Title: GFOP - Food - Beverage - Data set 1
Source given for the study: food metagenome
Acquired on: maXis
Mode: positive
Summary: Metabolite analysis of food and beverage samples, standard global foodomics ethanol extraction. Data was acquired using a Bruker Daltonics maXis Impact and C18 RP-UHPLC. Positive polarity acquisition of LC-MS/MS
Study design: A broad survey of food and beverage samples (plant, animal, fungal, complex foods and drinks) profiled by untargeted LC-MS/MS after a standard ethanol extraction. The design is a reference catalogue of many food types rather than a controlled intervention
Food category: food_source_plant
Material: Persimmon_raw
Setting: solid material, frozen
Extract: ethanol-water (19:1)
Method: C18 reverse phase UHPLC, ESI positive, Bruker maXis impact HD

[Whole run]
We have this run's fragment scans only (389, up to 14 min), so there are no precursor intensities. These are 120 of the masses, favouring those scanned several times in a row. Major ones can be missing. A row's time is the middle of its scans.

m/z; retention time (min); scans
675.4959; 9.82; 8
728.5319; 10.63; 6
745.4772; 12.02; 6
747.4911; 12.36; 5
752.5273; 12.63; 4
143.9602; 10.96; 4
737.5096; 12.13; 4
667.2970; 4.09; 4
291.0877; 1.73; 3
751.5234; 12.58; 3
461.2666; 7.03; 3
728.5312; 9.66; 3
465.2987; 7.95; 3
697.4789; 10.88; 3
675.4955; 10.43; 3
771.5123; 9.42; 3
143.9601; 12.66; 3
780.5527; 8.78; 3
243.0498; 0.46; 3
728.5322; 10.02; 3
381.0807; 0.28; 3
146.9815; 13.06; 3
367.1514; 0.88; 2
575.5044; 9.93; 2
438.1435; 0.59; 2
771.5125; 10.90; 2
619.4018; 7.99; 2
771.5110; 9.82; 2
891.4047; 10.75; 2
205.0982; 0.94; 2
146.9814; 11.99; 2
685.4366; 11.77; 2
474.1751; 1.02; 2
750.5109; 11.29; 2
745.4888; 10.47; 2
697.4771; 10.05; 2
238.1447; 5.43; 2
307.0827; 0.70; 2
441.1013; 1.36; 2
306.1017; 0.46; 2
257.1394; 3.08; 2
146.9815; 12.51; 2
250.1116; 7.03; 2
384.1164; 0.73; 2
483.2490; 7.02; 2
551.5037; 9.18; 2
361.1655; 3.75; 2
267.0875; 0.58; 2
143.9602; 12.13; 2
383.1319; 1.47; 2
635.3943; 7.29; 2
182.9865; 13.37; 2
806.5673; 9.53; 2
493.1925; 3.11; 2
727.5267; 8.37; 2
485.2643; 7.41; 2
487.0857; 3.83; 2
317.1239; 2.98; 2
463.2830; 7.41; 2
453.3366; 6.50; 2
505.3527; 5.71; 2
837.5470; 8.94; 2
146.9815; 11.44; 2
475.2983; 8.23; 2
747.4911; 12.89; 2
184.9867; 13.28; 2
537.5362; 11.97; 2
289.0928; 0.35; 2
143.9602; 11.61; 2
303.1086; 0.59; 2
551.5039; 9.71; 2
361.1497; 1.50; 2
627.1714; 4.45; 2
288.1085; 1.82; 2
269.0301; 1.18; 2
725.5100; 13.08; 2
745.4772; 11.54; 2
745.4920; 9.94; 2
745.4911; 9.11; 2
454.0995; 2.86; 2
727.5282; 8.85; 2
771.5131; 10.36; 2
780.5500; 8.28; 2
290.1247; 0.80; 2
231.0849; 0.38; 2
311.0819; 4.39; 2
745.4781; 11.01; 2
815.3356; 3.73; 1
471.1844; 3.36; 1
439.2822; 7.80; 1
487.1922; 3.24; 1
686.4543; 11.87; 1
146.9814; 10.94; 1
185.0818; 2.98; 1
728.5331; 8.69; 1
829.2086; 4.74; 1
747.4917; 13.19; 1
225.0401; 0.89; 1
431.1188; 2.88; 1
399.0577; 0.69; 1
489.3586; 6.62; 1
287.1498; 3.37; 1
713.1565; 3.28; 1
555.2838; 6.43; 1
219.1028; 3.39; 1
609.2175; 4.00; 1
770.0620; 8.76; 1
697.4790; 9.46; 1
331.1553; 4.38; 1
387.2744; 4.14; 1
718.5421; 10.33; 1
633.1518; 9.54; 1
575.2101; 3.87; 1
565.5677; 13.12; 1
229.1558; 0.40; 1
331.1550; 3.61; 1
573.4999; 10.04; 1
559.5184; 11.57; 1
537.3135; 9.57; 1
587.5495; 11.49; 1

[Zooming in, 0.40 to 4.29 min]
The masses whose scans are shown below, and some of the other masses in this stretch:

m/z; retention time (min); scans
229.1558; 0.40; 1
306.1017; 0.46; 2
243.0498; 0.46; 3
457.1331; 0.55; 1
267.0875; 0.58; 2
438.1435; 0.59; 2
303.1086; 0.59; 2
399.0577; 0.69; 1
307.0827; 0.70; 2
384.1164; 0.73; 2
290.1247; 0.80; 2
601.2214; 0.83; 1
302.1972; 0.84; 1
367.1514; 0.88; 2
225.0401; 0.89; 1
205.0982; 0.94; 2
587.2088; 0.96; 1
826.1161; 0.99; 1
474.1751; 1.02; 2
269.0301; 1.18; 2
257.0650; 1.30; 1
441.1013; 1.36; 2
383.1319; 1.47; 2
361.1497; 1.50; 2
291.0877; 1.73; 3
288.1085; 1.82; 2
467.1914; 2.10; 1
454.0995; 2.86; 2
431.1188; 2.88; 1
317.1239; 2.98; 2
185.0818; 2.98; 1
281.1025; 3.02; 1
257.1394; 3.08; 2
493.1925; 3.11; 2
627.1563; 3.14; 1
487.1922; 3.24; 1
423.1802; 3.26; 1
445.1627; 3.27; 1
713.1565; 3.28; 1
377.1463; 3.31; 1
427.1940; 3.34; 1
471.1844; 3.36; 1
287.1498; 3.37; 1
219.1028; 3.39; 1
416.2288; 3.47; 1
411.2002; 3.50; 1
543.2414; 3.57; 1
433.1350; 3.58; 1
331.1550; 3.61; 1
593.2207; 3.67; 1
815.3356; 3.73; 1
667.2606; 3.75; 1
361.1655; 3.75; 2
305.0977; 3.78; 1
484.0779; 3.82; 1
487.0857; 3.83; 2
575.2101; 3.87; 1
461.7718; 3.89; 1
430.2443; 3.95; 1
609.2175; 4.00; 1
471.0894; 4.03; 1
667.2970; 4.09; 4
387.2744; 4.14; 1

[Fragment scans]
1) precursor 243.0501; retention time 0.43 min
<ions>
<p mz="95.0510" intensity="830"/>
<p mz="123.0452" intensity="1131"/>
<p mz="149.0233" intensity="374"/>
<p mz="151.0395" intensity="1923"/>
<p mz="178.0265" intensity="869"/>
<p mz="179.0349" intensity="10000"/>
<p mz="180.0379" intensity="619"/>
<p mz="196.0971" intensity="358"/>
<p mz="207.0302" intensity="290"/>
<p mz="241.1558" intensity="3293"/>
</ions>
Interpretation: Neutral losses: CH2O2 + H2O to 179.0349. By mass alone: 95.0510 C6H7O+.

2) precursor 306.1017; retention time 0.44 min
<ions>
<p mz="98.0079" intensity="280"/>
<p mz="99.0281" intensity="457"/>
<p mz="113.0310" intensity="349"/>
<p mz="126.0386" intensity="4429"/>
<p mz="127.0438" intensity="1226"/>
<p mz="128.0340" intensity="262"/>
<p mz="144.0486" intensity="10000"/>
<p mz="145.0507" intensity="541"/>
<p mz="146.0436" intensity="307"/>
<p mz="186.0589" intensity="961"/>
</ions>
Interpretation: C12H20NO6S+; most likely C12H19NO6S as [M+H]+. No structure assigned. Confidence 0.95.
Chance of each structure for C12H19NO6S [M+H]+:
0.21 Cc1ncsc1CCOC1OC(CO)C(O)C(O)C1O (in silico)
0.03 Cc1csc(CCOC2OC(CO)C(O)C(O)C2O)n1
0.76 not listed
Fragment ions:
186.0589 C8H12NO2S+
144.0486 C6H10NOS+
126.0386 C6H8NS+
99.0281 C5H7S+

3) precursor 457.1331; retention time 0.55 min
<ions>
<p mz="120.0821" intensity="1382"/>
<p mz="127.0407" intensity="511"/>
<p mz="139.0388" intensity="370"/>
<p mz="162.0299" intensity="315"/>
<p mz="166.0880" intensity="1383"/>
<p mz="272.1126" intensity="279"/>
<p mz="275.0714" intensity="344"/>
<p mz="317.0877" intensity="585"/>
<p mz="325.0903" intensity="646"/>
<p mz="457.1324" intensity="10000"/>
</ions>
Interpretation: Neutral losses: C5H8O4 to 325.0903. By mass alone: 127.0407 C6H7O3+, 120.0821 C8H10N+. Commonly read as 120.0821 (phenylalanine immonium), though other structures fit.

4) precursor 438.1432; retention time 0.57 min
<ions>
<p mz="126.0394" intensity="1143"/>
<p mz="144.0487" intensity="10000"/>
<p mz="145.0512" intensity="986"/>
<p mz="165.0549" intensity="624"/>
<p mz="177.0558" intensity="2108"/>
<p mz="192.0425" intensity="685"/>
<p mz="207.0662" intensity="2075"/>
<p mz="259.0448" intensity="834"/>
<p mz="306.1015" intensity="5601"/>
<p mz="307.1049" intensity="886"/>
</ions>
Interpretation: Neutral losses: C5H8O4 to 306.1015.

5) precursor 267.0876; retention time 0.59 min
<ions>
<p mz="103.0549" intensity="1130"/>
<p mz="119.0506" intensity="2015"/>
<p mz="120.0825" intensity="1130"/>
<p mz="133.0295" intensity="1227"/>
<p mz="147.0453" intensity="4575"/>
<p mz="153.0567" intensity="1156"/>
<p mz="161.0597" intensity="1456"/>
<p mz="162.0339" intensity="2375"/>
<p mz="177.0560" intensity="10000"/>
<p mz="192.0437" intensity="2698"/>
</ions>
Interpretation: By mass alone: 120.0825 C8H10N+, 103.0549 C8H7+.

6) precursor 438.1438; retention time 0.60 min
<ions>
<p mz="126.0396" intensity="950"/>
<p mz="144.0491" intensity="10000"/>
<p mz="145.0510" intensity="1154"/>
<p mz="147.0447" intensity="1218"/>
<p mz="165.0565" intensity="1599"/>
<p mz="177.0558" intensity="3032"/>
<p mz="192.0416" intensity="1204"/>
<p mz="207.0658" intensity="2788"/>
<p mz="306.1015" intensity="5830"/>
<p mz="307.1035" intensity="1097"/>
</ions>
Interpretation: Neutral losses: C5H8O4 to 306.1015.

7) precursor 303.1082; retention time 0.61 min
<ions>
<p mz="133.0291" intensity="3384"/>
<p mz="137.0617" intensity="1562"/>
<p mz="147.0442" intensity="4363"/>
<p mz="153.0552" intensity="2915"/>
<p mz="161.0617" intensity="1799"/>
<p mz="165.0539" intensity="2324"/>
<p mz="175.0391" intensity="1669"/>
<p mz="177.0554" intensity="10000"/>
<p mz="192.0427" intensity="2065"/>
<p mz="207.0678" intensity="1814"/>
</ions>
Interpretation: C13H19O8+; most likely C13H18O8 as [M+H]+. No structure assigned. Confidence 0.95.
Fragment ions:
207.0678 C11H11O4+
192.0427 C10H8O4+•
177.0554 C10H9O3+
175.0391 C10H7O3+
161.0617 C10H9O2+
153.0552 C8H9O3+
147.0442 C9H7O2+
137.0617 C8H9O2+
133.0291 C8H5O2+

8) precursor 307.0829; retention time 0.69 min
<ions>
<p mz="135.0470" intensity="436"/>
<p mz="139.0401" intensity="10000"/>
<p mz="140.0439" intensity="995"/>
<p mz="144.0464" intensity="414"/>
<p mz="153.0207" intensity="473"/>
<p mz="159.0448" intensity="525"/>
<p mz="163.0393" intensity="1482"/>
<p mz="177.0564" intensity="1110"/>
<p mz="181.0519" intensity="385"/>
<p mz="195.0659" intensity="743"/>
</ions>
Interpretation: Level 2: Epigallocatechin | C15H14O7 | [M+H]+ | Oc1cc(O)c2c(c1)OC(c1cc(O)c(O)c(O)c1)C(O)C2. (Phenylpropanoids and polyketides / Flavonoids).
Fragment ions:
195.0659 C10H11O4+
181.0519 C9H9O4+ (*C1Oc2cc(O)cc(O)c2CC1O)
177.0564 C10H9O3+
163.0393 C9H7O3+
159.0448 C10H7O2+
139.0401 C7H7O3+

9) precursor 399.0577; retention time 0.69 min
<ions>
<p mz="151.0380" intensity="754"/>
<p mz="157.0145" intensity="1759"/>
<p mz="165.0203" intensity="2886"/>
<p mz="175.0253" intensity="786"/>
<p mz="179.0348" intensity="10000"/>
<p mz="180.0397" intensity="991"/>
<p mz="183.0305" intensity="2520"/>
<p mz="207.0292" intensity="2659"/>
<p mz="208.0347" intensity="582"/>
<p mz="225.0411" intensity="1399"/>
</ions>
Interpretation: Best ion formula, uncertain: C16H15O12+. Confidence 0.61.
Fragment ions:
225.0411 C10H9O6+
207.0292 C10H7O5+
183.0305 C8H7O5+
179.0348 C9H7O4+
175.0253 C6H7O6+
165.0203 C8H5O4+
157.0145 C6H5O5+

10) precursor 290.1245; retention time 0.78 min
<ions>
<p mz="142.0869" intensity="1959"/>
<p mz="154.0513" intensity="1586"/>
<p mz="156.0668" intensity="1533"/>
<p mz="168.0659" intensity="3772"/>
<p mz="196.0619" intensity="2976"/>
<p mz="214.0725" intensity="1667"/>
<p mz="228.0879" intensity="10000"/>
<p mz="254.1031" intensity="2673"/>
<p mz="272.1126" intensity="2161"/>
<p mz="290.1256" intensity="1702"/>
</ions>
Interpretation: C12H20NO7+; most likely C12H19NO7 as [M+H]+. No structure assigned. Confidence 0.80.
Chance of each structure for C12H19NO7 [M+H]+:
0.10 COC1=C(NC(C(=O)O)C(C)O)CC(O)(CO)CC1=O (in silico)
0.90 not listed
Fragment ions:
290.1256 C12H20NO7+ (precursor)
254.1031 C12H16NO5+ (2 H2O lost)
228.0879 C10H14NO5+ (C2H6O2 lost)
214.0725 C9H12NO5+ (C3H8O2 lost)
196.0619 C9H10NO4+
168.0659 C8H10NO3+
156.0668 C7H10NO3+
154.0513 C7H8NO3+
142.0869 C7H12NO2+

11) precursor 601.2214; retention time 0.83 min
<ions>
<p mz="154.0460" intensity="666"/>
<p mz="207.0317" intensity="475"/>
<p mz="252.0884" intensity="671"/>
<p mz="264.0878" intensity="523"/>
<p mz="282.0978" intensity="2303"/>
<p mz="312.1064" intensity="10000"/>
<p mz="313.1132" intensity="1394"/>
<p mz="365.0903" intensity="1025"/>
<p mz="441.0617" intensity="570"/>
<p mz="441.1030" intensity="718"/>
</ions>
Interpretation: Elutes with scan 10, and the two masses fit one molecule, C12H19NO7, as [M+H]+ there and [2M+Na]+ here. That would make the ion C24H38N2NaO14+.
Fragment ions:
313.1132 C11H21O10+
252.0884 C12H14NO5+
207.0317 C10H7O5+

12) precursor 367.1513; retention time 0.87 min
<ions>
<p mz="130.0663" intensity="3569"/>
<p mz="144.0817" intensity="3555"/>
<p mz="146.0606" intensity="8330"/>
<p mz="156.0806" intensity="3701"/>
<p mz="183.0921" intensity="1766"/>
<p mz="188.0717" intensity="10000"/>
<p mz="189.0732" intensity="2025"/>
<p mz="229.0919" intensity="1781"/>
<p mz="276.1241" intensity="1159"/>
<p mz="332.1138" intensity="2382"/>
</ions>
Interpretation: Tentatively 1-beta-D-Glucopyranosyl-L-tryptophan, NC(Cc1cn(C2OC(CO)C(O)C(O)C2O)c2ccccc12)C(=O)O (C17H22N2O7, [M+H]+). Confidence 0.67. Likely class: Nucleoside and nucleotide analogues.
Chance of each structure for C17H22N2O7 [M+H]+:
0.67 1-beta-D-Glucopyranosyl-L-tryptophan, NC(Cc1cn(C2OC(CO)C(O)C(O)C2O)c2ccccc12)C(=O)O
0.09 Tryptophan 2-C-mannoside, NC(Cc1c(C2OC(CO)C(O)C(O)C2O)[nH]c2ccccc12)C(=O)O
0.24 not listed
Fragment ions:
332.1138 C17H18NO6+ (H2O + NH3 lost)
276.1241 C15H18NO4+ (C2H5NO3 lost)
188.0717 C11H10NO2+
183.0921 C12H11N2+
146.0606 C9H8NO+
144.0817 C10H10N+
130.0663 C9H8N+

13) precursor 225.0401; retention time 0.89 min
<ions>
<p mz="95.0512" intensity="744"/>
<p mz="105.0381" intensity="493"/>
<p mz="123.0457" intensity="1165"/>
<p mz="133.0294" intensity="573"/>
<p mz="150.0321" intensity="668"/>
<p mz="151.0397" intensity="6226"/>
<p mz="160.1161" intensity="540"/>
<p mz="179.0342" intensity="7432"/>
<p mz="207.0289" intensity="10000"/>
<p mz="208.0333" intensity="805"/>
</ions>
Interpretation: C10H9O6+; most likely C10H8O6 as [M+H]+. No structure assigned. Confidence 0.98.
Fragment ions:
207.0289 C10H7O5+ (H2O lost)
179.0342 C9H7O4+ (CH2O2 lost)
151.0397 C8H7O3+ (C2H2O3 lost)
133.0294 C8H5O2+ (C2H4O4 lost)
123.0457 C7H7O2+

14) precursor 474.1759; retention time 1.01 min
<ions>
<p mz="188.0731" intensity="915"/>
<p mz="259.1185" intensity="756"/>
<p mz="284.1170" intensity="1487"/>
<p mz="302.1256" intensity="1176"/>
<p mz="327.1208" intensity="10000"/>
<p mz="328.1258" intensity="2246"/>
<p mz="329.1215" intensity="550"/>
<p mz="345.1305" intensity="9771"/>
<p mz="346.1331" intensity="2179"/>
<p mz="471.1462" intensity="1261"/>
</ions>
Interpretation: [M+H]+ of C20H23N7O7, probably Folinic acid, Nc1nc(=O)c2c([nH]1)NCC(CNc1ccc(C(=O)NC(CCC(=O)O)C(=O)O)cc1)N2C=O. Confidence 0.74. Likely class: Carboxylic acids and derivatives.
Chance of each structure for C20H23N7O7 [M+H]+:
0.74 Folinic acid, Nc1nc(=O)c2c([nH]1)NCC(CNc1ccc(C(=O)NC(CCC(=O)O)C(=O)O)cc1)N2C=O
0.05 CN1C(=O)c2nc(N)nc(=O)n2CC1CNc1ccc(C(=O)NC(CCC(=O)O)C(=O)O)cc1
0.03 10-Formyltetrahydrofolate, Nc1nc2c(c(=O)[nH]1)NC(CN(C=O)c1ccc(C(=O)NC(CCC(=O)O)C(=O)O)cc1)CN2
0.18 not listed
Fragment ions:
345.1305 C12H19N5O7+•
329.1215 C11H17N6O6+
188.0731 C11H10NO2+

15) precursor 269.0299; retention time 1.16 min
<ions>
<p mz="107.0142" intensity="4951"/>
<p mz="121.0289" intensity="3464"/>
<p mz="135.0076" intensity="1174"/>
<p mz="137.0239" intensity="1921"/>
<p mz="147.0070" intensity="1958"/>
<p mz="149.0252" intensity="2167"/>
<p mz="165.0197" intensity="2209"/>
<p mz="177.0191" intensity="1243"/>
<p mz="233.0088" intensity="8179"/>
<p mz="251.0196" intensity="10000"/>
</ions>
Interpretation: The ion is C11H9O8+. Confidence 1.00.
Fragment ions:
251.0196 C11H7O7+ (H2O lost)
177.0191 C9H5O4+ (C2H4O4 lost)
165.0197 C8H5O4+
149.0252 C8H5O3+
137.0239 C7H5O3+
121.0289 C7H5O2+

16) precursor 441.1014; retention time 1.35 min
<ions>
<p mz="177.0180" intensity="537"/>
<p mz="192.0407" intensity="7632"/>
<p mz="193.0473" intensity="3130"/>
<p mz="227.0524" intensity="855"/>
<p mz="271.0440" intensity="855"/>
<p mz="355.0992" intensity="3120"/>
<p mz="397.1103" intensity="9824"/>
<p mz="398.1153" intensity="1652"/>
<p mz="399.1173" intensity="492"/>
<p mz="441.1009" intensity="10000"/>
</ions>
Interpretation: The ion is C17H22NaO12+. This scan alone may not settle the call.

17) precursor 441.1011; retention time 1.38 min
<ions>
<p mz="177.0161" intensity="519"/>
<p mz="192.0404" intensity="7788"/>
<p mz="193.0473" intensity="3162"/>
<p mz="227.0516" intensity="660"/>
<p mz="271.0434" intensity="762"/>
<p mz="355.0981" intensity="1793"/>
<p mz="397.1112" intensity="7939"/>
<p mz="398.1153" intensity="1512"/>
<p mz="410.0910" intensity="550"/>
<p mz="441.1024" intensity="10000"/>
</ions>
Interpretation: C17H22NaO12+; most likely C17H22O12 as [M+Na]+. No structure assigned. Confidence 0.88. Likely class: Organooxygen compounds.
Chance of each structure for C17H22O12 [M+Na]+:
0.08 COc1cc(O)cc(OC)c1OC1OC(COC(=O)CC(=O)O)C(O)C(O)C1O (in silico)
0.07 COc1cc(OC2OC(COC(=O)CC(=O)O)C(O)C(O)C2O)cc(OC)c1O (in silico)
0.85 not listed
Fragment ions:
441.1024 C17H22NaO12+ (precursor)
397.1112 C16H22NaO10+ (CO2 lost)
271.0434 C9H12NaO8+
193.0473 C8H10NaO4+
192.0404 C8H9NaO4+•
177.0161 C7H6NaO4+

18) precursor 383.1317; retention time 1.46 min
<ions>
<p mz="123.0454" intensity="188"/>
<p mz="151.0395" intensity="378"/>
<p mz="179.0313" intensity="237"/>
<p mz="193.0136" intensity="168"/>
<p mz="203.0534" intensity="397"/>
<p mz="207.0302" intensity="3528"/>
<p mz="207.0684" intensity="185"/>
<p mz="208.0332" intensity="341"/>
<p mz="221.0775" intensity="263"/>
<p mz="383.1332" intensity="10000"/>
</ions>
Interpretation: C16H24NaO9+; most likely C16H24O9 as [M+Na]+. No structure assigned. This ion alone may not settle the call. Confidence 0.91.
Fragment ions:
383.1332 C16H24NaO9+ (precursor)
207.0302 C10H7O5+
203.0534 C6H12NaO6+
193.0136 C9H5O5+
151.0395 C8H7O3+
123.0454 C7H7O2+

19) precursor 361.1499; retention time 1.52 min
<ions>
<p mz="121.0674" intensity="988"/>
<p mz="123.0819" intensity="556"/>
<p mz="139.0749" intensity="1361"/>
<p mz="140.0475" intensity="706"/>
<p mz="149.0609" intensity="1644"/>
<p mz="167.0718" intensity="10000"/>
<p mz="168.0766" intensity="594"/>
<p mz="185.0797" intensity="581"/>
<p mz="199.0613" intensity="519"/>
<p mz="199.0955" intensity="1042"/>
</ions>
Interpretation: Comes out with scan 18, and together they fit one molecule, C16H24O9, as [M+Na]+ there and [M+H]+ here. That would make the ion C16H25O9+.
Chance of each structure for C16H24O9 [M+H]+:
0.13 COC(=O)C1=COC(OC2OC(CO)C(O)C(O)C2O)C2CCCC12 (in silico)
0.87 not listed
Fragment ions:
199.0613 C9H11O5+
167.0718 C9H11O3+
149.0609 C9H9O2+
123.0819 C8H11O+

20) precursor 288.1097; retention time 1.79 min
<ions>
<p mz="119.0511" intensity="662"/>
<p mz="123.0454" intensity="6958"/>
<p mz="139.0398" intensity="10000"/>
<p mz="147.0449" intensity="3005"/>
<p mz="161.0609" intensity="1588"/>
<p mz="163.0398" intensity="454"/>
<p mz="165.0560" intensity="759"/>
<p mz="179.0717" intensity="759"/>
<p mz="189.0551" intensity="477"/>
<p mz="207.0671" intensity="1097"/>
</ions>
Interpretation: Formula candidates: C12H18NO7+, score 0.58. Assuming C12H18NO7+: fragments: 207.0671 C11H11O4+, 189.0551 C11H9O3+, 179.0717 C10H11O3+, 165.0560 C9H9O3+, 163.0398 C9H7O3+, 161.0609 C10H9O2+, 147.0449 C9H7O2+, 139.0398 C7H7O3+, 123.0454 C7H7O2+, 119.0511 C8H7O+.

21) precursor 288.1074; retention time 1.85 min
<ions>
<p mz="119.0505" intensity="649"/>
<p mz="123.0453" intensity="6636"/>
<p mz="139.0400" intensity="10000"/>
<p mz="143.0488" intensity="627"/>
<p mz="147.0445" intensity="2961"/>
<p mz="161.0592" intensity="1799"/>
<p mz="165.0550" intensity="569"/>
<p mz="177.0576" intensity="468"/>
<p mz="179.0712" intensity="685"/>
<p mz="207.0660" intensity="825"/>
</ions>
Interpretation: Formula candidates: C12H18NO7+, score 0.40.

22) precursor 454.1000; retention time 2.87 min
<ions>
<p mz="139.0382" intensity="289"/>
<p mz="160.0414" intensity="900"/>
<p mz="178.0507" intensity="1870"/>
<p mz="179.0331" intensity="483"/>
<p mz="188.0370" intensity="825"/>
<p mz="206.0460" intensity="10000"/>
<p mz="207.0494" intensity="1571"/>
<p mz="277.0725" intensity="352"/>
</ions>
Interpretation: C19H20NO12+; most likely C19H19NO12 as [M+H]+. No structure assigned. Confidence 0.97.
Fragment ions:
206.0460 C10H8NO4+
178.0507 C9H8NO3+
160.0414 C9H6NO2+

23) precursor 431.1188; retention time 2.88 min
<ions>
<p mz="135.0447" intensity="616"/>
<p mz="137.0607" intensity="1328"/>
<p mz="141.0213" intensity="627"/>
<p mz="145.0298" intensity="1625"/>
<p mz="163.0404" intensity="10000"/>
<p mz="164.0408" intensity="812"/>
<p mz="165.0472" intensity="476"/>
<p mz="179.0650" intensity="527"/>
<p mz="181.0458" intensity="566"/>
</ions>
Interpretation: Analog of 6-(3-benzoyloxy-2-hydroxypropoxy)-3,4,5-trihydroxyoxane-2-carboxylic acid (O=C(OCC(O)COC1OC(C(=O)O)C(O)C(O)C1O)c1ccccc1); mass difference +58.0055, +C2H2O2. Formula C18H22O12, [M+H]+. The formula is firmer than the structure.
Fragment ions:
163.0404 C9H7O3+
145.0298 C9H5O2+
137.0607 C8H9O2+
135.0447 C8H7O2+

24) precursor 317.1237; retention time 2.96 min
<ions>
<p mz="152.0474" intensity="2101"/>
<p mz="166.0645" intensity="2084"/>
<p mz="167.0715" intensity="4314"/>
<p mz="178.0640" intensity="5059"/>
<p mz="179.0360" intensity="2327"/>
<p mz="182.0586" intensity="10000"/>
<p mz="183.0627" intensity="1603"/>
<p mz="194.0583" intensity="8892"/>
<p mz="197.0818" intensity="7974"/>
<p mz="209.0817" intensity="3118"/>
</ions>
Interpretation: C14H21O8+; most likely C14H20O8 as [M+H]+. No structure assigned. Confidence 0.95.
Fragment ions:
209.0817 C11H13O4+
197.0818 C10H13O4+
194.0583 C10H10O4+•
182.0586 C9H10O4+•
178.0640 C10H10O3+•
167.0715 C9H11O3+
166.0645 C9H10O3+•
152.0474 C8H8O3+•

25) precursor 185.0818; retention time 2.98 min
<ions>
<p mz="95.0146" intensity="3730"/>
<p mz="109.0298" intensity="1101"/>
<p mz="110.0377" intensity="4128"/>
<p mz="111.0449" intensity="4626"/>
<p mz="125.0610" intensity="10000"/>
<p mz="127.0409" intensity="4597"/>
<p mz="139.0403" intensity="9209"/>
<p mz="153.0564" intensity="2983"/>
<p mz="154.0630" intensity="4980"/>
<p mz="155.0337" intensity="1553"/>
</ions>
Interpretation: C9H13O4+; most likely C9H12O4 as [M+H]+. No structure assigned. Confidence 0.99. Likely class: Phenols.
Chance of each structure for C9H12O4 [M+H]+:
0.38 3,4,5-Trimethoxyphenol, COc1cc(O)cc(OC)c1OC
0.06 2,4,5-trimethoxyphenol, COc1cc(OC)c(OC)cc1O
0.06 2,3,5-trimethoxyphenol, COc1cc(O)c(OC)c(OC)c1
0.50 not listed
Fragment ions:
154.0630 C8H10O3+•
153.0564 C8H9O3+ (CH4O lost)
139.0403 C7H7O3+ (C2H6O lost)
127.0409 C6H7O3+ (C3H6O lost)
125.0610 C7H9O2+ (C2H4O2 lost)
111.0449 C6H7O2+ (C3H6O2 lost)
110.0377 C6H6O2+•
109.0298 C6H5O2+ (C3H8O2 lost)
95.0146 C5H3O2+ (C4H10O2 lost)

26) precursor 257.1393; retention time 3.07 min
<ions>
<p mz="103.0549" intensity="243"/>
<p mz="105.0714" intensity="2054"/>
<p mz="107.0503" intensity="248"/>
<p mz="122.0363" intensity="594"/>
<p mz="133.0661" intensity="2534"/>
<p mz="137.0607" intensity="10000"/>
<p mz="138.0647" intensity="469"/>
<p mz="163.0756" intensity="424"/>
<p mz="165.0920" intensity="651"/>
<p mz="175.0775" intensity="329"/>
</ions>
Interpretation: C13H21O5+; most likely C13H20O5 as [M+H]+. No structure assigned. Confidence 0.99.
Chance of each structure for C13H20O5 [M+H]+:
0.50 2-[4-(3-Hydroxypropyl)-2-methoxyphenoxy]-1,3-propanediol, COc1cc(CCCO)ccc1OC(CO)CO
0.50 not listed
Fragment ions:
165.0920 C10H13O2+ (C3H8O3 lost)
163.0756 C10H11O2+
137.0607 C8H9O2+
133.0661 C9H9O+
105.0714 C8H9+

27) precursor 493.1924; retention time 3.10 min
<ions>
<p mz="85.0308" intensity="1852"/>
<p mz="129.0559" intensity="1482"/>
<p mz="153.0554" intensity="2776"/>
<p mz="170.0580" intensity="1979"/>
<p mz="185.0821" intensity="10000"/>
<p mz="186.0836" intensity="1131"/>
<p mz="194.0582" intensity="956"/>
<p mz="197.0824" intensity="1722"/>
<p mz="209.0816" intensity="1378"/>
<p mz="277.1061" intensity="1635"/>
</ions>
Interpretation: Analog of 2-[(3,4,5-trihydroxyoxan-2-yl)oxymethyl]-6-(3,4,5-trimethoxyphenoxy)oxane-3,4,5-triol (COc1cc(OC2OC(COC3OCC(O)C(O)C3O)C(O)C(O)C2O)cc(OC)c1OC); mass difference +14.0157, +CH2. So [M+H]+ of C21H32O13. Likely change: one more CH2 (methylated form or homolog). The link is tentative.
Fragment ions:
209.0816 C11H13O4+
197.0824 C10H13O4+
185.0821 C9H13O4+
170.0580 C8H10O4+•
153.0554 C8H9O3+
129.0559 C6H9O3+

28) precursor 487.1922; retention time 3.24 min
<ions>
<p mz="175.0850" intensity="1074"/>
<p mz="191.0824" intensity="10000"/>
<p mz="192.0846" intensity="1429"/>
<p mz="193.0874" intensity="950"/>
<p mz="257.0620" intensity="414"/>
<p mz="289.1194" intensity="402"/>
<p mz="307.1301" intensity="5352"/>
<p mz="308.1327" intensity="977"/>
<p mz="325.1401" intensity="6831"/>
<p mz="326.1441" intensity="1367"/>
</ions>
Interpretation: C21H31N2O11+; most likely C21H30N2O11 as [M+H]+. No structure assigned. Confidence 0.85. Likely class: Diazanaphthalenes.
Fragment ions:
325.1401 C15H21N2O6+
307.1301 C15H19N2O5+
289.1194 C15H17N2O4+
191.0824 C10H11N2O2+

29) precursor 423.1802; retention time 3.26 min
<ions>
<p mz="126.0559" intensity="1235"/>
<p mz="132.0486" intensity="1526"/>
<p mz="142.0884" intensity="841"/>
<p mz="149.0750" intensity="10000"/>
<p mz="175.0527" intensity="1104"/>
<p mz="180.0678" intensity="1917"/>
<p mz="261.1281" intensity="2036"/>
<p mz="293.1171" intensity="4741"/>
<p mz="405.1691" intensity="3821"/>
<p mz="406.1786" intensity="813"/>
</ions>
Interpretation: C17H31N2O8S+; most likely C17H30N2O8S as [M+H]+. No structure assigned. Confidence 0.96.
Chance of each structure for C17H30N2O8S [M+H]+:
0.11 CC(C)(CO)C(O)C(=O)NCCC(=O)NCCSC(=O)CC(O)CCC(=O)O
0.05 CC(O)(CC(=O)O)CC(=O)SCCNC(=O)CCNC(=O)C(O)C(C)(C)CO (in silico)
0.84 not listed
Fragment ions:
405.1691 C17H29N2O7S+ (H2O lost)
261.1281 C11H21N2O3S+
180.0678 C9H10NO3+
175.0527 C9H7N2O2+
149.0750 C5H13N2OS+
142.0884 C7H12NO2+
132.0486 C5H10NOS+
126.0559 C6H8NO2+

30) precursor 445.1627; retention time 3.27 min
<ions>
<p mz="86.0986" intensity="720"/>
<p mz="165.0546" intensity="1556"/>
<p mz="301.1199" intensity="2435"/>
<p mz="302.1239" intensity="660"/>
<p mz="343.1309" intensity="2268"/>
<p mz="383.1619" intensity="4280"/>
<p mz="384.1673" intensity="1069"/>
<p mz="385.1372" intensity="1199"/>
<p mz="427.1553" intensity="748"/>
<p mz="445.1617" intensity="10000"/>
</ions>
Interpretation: Elutes with scan 29, and together they fit one molecule, C17H30N2O8S, as [M+H]+ there and [M+Na]+ here. So this ion is probably C17H30N2NaO8S+.
Fragment ions:
445.1617 C17H30N2NaO8S+ (precursor)
427.1553 C17H28N2NaO7S+ (H2O lost)
383.1619 C16H28N2NaO5S+ (CH2O3 lost)

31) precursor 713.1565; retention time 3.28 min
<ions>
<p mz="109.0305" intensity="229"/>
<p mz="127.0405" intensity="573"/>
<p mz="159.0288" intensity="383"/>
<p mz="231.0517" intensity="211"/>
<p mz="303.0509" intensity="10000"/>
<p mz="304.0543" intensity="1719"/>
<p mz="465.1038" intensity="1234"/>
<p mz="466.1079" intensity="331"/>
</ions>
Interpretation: [M+H]+ of C30H32O20; a weak lead is O=C(O)CC(=O)OCC1OC(Oc2c(-c3ccc(OC4OC(CO)C(O)C(O)C4O)c(O)c3)oc3cc(O)cc(O)c3c2=O)C(O)C(O)C1O or something close to it. Confidence 0.53. Likely class: Flavonoids.
Chance of each structure for C30H32O20 [M+H]+:
0.13 O=C(O)CC(=O)OCC1OC(Oc2c(-c3ccc(OC4OC(CO)C(O)C(O)C4O)c(O)c3)oc3cc(O)cc(O)c3c2=O)C(O)C(O)C1O
0.87 not listed
Fragment ions:
465.1038 C21H21O12+
303.0509 C15H11O7+
127.0405 C6H7O3+

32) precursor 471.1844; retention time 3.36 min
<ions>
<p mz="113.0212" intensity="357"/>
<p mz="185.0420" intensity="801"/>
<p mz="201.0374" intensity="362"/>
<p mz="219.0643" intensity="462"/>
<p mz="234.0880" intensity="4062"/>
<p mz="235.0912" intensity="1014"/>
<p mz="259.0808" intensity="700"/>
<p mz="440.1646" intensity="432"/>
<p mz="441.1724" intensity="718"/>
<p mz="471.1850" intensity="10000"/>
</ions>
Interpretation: C20H32NaO11+; most likely C20H32O11 as [M+Na]+. No structure assigned. Confidence 0.97. Likely class: Benzene and substituted derivatives.
Chance of each structure for C20H32O11 [M+Na]+:
0.19 COc1cc(CCCO)cc(OC)c1OC(CO)COC1OC(CO)C(O)C(O)C1O (in silico)
0.13 COc1cc(OC(CO)COC2OC(CO)C(O)C(O)C2O)c(OC)cc1CCCO
0.68 not listed
Fragment ions:
471.1850 C20H32NaO11+ (precursor)
259.0808 C9H16NaO7+
234.0880 C11H15NaO4+•
219.0643 C10H12NaO4+
201.0374 C6H10NaO6+
113.0212 C3H6NaO3+

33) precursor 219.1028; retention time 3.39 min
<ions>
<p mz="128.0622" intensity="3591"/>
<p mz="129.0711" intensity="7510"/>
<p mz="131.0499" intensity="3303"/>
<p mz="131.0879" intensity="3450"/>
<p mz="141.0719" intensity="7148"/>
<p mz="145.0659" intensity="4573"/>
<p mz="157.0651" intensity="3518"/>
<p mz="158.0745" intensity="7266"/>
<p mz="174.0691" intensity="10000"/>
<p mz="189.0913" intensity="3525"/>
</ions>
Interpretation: The ion is C13H15O3+. Confidence 1.00.
Fragment ions:
189.0913 C12H13O2+ (CH2O lost)
174.0691 C11H10O2+•
158.0745 C11H10O+•
157.0651 C11H9O+ (C2H6O2 lost)
145.0659 C10H9O+ (C3H6O2 lost)
141.0719 C11H9+ (C2H6O3 lost)
131.0499 C9H7O+ (C4H8O2 lost)
129.0711 C10H9+ (C3H6O3 lost)
128.0622 C10H8+•

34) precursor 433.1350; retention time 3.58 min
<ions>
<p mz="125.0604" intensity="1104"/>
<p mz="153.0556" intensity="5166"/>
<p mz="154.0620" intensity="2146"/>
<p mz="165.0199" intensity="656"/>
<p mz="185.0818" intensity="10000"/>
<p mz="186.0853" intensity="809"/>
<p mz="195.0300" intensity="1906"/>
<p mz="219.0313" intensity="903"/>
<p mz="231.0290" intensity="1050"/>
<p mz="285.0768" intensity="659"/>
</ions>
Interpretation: C18H25O12+; most likely C18H24O12 as [M+H]+. No structure assigned. Confidence 0.92.
Chance of each structure for C18H24O12 [M+H]+:
0.23 COc1cc(OC2OC(COC(=O)CC(=O)O)C(O)C(O)C2O)cc(OC)c1OC (in silico)
0.77 not listed
Fragment ions:
285.0768 C16H13O5+
231.0290 C12H7O5+
219.0313 C11H7O5+
195.0300 C9H7O5+
185.0818 C9H13O4+
165.0199 C8H5O4+
153.0556 C8H9O3+
125.0604 C7H9O2+

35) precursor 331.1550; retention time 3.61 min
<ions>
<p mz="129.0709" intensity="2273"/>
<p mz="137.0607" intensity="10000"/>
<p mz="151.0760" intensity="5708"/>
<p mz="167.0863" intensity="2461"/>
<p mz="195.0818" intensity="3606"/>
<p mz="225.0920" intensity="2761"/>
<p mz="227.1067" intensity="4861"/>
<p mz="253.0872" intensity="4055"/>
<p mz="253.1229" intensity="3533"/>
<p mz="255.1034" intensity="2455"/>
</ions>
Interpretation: The ion is C19H23O5+. Confidence 1.00.
Fragment ions:
255.1034 C16H15O3+ (C3H8O2 lost)
253.1229 C17H17O2+ (C2H6O3 lost)
253.0872 C16H13O3+
227.1067 C15H15O2+
225.0920 C15H13O2+
195.0818 C14H11O+
167.0863 C13H11+
151.0760 C9H11O2+
137.0607 C8H9O2+
129.0709 C10H9+

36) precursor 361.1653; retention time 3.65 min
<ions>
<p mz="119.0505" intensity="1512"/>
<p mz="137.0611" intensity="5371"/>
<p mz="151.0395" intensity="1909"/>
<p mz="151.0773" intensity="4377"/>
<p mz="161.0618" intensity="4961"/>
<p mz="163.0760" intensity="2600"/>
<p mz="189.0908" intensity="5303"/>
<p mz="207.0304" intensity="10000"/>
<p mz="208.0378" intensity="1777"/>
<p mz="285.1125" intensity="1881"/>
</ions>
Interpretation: C20H25O6+; most likely C20H24O6 as [M+H]+. No structure assigned. Confidence 0.84.
Chance of each structure:
0.21 Dihydrodehydrodiconiferyl alcohol, COc1cc(C2Oc3c(OC)cc(CCCO)cc3C2CO)ccc1O as [M+H]+
0.05 COc1cc(C2Oc3c(OC)cc(C(O)C(C)O)cc3C2C)ccc1O as [M+H]+
0.03 4,7,9,9'-Tetrahydroxy-3,3'-dimethoxy-8-O-4'-neolignan, COc1cc(C(O)C(CO)Oc2ccc(CCCO)cc2OC)ccc1O as [M+H-H2O]+
0.71 not listed
Fragment ions:
285.1125 C17H17O4+ (C3H8O2 lost)
208.0378 C10H8O5+•
207.0304 C10H7O5+
163.0760 C10H11O2+
161.0618 C10H9O2+
151.0773 C9H11O2+
151.0395 C8H7O3+
137.0611 C8H9O2+
119.0505 C8H7O+

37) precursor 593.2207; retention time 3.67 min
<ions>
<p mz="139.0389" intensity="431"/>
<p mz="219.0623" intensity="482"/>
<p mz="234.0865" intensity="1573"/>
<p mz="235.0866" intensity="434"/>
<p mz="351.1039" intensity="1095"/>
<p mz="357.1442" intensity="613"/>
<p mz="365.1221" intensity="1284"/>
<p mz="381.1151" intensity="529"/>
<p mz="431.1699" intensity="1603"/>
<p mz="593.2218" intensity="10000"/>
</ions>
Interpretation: [M+Na]+ of C27H38O13; a weak lead is COc1cc(C(O)C(CO)Oc2c(OC)cc(CCCO)cc2OC)ccc1OC1OC(CO)C(O)C(O)C1O or something close to it. Confidence 0.52. Likely class: Lignan glycosides.
Chance of each structure for C27H38O13 [M+Na]+:
0.43 COc1cc(C(O)C(CO)Oc2c(OC)cc(CCCO)cc2OC)ccc1OC1OC(CO)C(O)C(O)C1O
0.57 not listed
Fragment ions:
593.2218 C27H38NaO13+ (precursor)
431.1699 C21H28NaO8+
365.1221 C16H22NaO8+
357.1442 C13H25O11+
234.0865 C11H15NaO4+•
139.0389 C7H7O3+

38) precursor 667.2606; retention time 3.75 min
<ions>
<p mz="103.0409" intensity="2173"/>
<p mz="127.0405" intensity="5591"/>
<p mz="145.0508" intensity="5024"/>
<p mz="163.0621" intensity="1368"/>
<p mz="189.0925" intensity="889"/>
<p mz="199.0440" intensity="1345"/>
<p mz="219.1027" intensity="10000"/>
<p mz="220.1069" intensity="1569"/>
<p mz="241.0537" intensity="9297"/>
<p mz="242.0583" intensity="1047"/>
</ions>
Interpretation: C32H43O15+; most likely C32H42O15 as [M+H]+. No structure assigned. Confidence 0.93. Likely class: Lignan glycosides.
Chance of each structure for C32H42O15 [M+H]+:
0.14 COc1cc(C2c3cc(O)c(OC)cc3CC(CO)C2COC2OC(COC(=O)CC(C)(O)CC(=O)O)C(O)C(O)C2O)ccc1O (in silico)
0.04 COc1cc(C2OCC(Cc3ccc(OC4OC(COC(=O)CC(C)(O)CC(=O)O)C(O)C(O)C4O)c(OC)c3)C2CO)ccc1O (in silico)
0.82 not listed
Fragment ions:
219.1027 C13H15O3+
189.0925 C12H13O2+
163.0621 C6H11O5+
145.0508 C6H9O4+
127.0405 C6H7O3+
103.0409 C4H7O3+

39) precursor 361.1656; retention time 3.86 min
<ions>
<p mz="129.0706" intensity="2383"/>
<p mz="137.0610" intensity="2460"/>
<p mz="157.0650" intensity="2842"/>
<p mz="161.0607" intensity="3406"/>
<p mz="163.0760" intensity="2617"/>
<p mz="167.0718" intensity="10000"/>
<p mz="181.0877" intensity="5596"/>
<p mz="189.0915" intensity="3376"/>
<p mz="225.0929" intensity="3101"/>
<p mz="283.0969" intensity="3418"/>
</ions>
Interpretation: The ion is C20H25O6+. Confidence 1.00.
Fragment ions:
283.0969 C17H15O4+
225.0929 C15H13O2+
189.0915 C12H13O2+
181.0877 C10H13O3+
167.0718 C9H11O3+
163.0760 C10H11O2+
161.0607 C10H9O2+
157.0650 C11H9O+
137.0610 C8H9O2+
129.0706 C10H9+

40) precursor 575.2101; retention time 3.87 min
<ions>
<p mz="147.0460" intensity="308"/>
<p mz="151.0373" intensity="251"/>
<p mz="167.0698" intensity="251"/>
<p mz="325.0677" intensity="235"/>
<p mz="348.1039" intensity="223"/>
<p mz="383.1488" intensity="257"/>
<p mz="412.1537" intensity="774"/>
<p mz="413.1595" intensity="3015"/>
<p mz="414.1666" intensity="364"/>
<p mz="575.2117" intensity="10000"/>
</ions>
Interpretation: C27H36NaO12+; most likely C27H36O12 as [M+Na]+. No structure assigned. Confidence 0.95.
Fragment ions:
575.2117 C27H36NaO12+ (precursor)
414.1666 C21H27NaO7+•
413.1595 C21H26NaO7+
412.1537 C21H25NaO7+•
383.1488 C20H24NaO6+
167.0698 C7H12NaO3+
151.0373 C6H8NaO3+
147.0460 C9H7O2+

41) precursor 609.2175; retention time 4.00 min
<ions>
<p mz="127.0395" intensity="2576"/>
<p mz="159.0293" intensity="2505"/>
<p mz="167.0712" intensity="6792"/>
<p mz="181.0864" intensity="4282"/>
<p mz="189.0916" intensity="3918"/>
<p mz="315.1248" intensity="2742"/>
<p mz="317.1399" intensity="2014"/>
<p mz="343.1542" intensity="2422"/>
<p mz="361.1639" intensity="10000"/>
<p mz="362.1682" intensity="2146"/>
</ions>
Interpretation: No confident match or formula.

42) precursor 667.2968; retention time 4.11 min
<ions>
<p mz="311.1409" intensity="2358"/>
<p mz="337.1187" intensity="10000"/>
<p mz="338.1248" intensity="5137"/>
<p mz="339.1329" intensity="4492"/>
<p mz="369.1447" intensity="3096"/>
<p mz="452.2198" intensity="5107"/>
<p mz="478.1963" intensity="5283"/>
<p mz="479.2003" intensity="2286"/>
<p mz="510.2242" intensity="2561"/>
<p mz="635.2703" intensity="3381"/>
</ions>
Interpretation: C34H43N4O10+; most likely C34H42N4O10 as [M+H]+. No structure assigned. Confidence 0.95. Likely class: Tetrapyrroles and derivatives.
Chance of each structure for C34H42N4O10 [M+H]+:
0.16 COC(=O)C1C(=O)c2c([nH]c(CC3NC(=O)C(C)=C3CCO)c2C)C1c1[nH]c(CC2NC(=O)C(C(O)CO)=C2C)c(C)c1CCC(=O)O (in silico)
0.84 not listed
Fragment ions:
478.1963 C23H30N2O9+•
452.2198 C25H30N3O5+
338.1248 C16H20NO7+
311.1409 C18H19N2O3+

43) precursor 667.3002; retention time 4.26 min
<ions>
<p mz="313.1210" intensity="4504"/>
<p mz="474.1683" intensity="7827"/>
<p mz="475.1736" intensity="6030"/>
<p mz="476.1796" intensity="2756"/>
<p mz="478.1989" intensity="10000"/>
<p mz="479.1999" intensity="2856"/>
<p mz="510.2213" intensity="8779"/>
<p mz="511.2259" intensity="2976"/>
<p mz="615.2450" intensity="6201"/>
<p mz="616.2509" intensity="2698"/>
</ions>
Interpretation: C34H43N4O10+; most likely C34H42N4O10 as [M+H]+. No structure assigned. This scan alone may not settle the call. Confidence 0.79.
Chance of each structure for C34H42N4O10 [M+H]+:
0.11 COC(=O)C1C(=O)c2c([nH]c(CC3NC(=O)C(C)=C3CCO)c2C)C1c1[nH]c(CC2NC(=O)C(C(O)CO)=C2C)c(C)c1CCC(=O)O (in silico)
0.89 not listed
Fragment ions:
615.2450 C33H35N4O8+
478.1989 C26H28N3O6+
475.1736 C23H27N2O9+
474.1683 C26H24N3O6+
313.1210 C17H17N2O4+

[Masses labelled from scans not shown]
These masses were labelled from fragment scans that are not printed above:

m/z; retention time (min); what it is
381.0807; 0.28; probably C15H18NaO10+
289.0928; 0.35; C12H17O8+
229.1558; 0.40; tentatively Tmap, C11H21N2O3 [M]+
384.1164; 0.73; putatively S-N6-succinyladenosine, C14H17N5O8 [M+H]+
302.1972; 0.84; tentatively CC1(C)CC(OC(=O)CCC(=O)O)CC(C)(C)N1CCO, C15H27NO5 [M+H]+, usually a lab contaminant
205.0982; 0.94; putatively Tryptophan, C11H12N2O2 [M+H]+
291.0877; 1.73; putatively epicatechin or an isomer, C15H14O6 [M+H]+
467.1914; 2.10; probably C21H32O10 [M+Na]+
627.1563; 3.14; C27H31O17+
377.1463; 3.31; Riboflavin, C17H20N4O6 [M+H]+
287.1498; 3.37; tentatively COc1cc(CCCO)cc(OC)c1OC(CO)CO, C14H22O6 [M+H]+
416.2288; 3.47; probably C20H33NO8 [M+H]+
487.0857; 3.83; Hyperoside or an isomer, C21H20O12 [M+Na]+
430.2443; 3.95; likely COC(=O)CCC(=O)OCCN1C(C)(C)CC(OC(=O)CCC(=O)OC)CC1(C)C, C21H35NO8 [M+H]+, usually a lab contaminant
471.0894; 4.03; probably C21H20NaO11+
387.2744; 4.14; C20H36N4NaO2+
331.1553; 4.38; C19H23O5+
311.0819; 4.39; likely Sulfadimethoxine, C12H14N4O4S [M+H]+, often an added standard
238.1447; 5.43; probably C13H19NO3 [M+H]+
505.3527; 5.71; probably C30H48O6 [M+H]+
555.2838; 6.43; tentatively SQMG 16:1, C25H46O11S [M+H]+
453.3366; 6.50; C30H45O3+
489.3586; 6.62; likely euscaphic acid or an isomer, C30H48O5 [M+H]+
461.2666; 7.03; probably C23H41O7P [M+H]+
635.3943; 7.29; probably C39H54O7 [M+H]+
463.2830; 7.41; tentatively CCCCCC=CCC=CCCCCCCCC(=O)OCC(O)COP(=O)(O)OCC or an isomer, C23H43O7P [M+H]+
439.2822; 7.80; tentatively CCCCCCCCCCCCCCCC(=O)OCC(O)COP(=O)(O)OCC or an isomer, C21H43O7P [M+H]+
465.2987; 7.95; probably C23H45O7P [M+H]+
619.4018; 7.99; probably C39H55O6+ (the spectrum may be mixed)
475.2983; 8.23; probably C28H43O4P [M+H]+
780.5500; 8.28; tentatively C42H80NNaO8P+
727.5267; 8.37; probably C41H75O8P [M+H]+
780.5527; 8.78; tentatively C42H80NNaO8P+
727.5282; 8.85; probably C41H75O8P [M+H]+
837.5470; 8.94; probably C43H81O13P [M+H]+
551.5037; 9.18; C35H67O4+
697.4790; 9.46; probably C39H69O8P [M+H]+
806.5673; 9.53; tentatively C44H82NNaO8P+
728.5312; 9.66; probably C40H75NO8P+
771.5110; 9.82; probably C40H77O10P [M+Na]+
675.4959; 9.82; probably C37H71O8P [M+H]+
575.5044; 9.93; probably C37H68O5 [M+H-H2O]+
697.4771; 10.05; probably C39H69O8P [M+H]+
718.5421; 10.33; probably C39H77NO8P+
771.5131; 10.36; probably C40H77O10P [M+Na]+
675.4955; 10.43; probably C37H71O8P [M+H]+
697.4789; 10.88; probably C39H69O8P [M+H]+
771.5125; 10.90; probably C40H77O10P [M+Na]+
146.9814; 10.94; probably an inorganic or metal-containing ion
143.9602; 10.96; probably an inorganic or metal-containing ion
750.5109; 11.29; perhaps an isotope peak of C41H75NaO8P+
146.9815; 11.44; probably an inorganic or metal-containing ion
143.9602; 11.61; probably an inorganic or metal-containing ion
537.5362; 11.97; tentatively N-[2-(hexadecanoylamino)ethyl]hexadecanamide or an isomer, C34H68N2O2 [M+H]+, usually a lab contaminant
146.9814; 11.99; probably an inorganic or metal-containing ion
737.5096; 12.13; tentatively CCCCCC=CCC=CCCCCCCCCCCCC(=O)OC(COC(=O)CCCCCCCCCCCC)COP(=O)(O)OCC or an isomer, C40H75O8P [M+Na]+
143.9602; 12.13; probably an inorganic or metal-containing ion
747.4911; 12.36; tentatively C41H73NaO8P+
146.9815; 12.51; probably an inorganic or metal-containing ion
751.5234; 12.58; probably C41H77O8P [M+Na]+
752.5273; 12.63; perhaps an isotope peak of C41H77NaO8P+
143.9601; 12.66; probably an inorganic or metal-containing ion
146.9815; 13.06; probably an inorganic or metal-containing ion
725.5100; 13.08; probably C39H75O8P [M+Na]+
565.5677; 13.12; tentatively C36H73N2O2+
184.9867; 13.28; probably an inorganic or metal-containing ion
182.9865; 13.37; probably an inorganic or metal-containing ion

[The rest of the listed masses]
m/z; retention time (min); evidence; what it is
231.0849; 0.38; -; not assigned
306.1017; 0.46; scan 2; probably C12H19NO6S [M+H]+
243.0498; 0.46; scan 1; not assigned
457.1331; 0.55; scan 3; not assigned
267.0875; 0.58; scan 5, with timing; probably [M+H-2H2O]+ of the molecule that gives 303.1086 (C13H18O8)
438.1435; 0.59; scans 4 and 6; not assigned
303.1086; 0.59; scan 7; probably C13H18O8 [M+H]+
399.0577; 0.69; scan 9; tentatively C16H15O12+
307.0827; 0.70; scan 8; putatively Epigallocatechin, C15H14O7 [M+H]+
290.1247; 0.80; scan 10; probably C12H19NO7 [M+H]+
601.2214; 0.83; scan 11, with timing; probably [2M+Na]+ of the molecule that gives 290.1247 (C12H19NO7)
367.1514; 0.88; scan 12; tentatively 1-beta-D-Glucopyranosyl-L-tryptophan, C17H22N2O7 [M+H]+
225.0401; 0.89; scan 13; probably C10H8O6 [M+H]+
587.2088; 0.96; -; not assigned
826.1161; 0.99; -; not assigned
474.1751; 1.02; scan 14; likely Folinic acid, C20H23N7O7 [M+H]+
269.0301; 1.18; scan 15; C11H9O8+
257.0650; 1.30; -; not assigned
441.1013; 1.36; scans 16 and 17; probably C17H22O12 [M+Na]+
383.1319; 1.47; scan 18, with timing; probably [M+Na]+ of the molecule that gives 361.1497 (C16H24O9)
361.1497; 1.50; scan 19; probably C16H24O9 [M+H]+
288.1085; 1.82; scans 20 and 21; not assigned
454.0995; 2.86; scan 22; probably C19H19NO12 [M+H]+
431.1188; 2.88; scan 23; probably C18H22O12 [M+H]+
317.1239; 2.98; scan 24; probably C14H20O8 [M+H]+
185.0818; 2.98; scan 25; probably C9H12O4 [M+H]+
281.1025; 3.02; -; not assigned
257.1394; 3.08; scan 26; probably C13H20O5 [M+H]+
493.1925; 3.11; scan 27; probably C21H32O13 [M+H]+
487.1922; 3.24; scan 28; probably C21H30N2O11 [M+H]+
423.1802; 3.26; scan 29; probably C17H30N2O8S [M+H]+
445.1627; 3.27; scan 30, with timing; probably [M+Na]+ of the molecule that gives 423.1802 (C17H30N2O8S)
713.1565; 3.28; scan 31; tentatively O=C(O)CC(=O)OCC1OC(Oc2c(-c3ccc(OC4OC(CO)C(O)C(O)C4O)c(O)c3)oc3cc(O)cc(O)c3c2=O)C(O)C(O)C1O or an isomer, C30H32O20 [M+H]+
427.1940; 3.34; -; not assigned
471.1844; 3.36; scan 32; probably C20H32O11 [M+Na]+
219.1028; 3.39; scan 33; C13H15O3+
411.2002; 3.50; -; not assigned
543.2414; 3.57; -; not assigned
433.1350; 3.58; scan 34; probably C18H24O12 [M+H]+
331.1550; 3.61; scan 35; C19H23O5+
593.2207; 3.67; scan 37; tentatively COc1cc(C(O)C(CO)Oc2c(OC)cc(CCCO)cc2OC)ccc1OC1OC(CO)C(O)C(O)C1O or an isomer, C27H38O13 [M+Na]+
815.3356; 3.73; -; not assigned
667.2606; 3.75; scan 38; probably C32H42O15 [M+H]+
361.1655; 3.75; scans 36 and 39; probably C20H24O6 [M+H]+
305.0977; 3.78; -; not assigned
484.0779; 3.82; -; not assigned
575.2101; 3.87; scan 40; probably C27H36O12 [M+Na]+
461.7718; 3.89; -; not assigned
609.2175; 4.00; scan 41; not assigned
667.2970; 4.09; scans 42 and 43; probably C34H42N4O10 [M+H]+
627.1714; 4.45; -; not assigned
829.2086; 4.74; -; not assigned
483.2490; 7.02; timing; probably [M+Na]+ of the molecule that gives 461.2666 (C23H41O7P)
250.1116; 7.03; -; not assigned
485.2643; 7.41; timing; probably [M+Na]+ of the molecule that gives 463.2830 (tentatively CCCCCC=CCC=CCCCCCCCC(=O)OCC(O)COP(=O)(O)OCC or an isomer)
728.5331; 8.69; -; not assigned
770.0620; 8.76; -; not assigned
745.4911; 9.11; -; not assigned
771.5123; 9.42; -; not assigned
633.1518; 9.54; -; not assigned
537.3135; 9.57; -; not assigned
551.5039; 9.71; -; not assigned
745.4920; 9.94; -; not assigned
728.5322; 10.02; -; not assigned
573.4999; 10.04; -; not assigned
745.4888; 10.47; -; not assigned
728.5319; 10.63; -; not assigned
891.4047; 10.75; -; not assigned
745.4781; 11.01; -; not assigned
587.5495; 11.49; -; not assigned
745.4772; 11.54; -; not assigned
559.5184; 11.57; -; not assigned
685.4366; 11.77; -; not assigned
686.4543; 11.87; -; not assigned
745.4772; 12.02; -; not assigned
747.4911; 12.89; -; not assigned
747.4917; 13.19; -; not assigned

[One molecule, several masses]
- At 0.59 min, 2 masses probably come from one molecule, C13H18O8: 303.1086 [M+H]+ and 267.0875 [M+H-2H2O]+.
- At 0.80 min, 2 masses probably come from one molecule, C12H19NO7: 290.1247 [M+H]+ and 601.2214 [2M+Na]+.
- At 1.50 min, 2 masses probably come from one molecule, C16H24O9: 361.1497 [M+H]+ and 383.1319 [M+Na]+.
- At 3.26 min, 2 masses probably come from one molecule, C17H30N2O8S: 423.1802 [M+H]+ and 445.1627 [M+Na]+.
- At 7.03 min, 2 masses probably come from one molecule, C23H41O7P: 461.2666 [M+H]+ and 483.2490 [M+Na]+.
- At 7.41 min, 2 masses probably come from one molecule, tentatively CCCCCC=CCC=CCCCCCCCC(=O)OCC(O)COP(=O)(O)OCC or an isomer (C23H43O7P): 463.2830 [M+H]+ and 485.2643 [M+Na]+.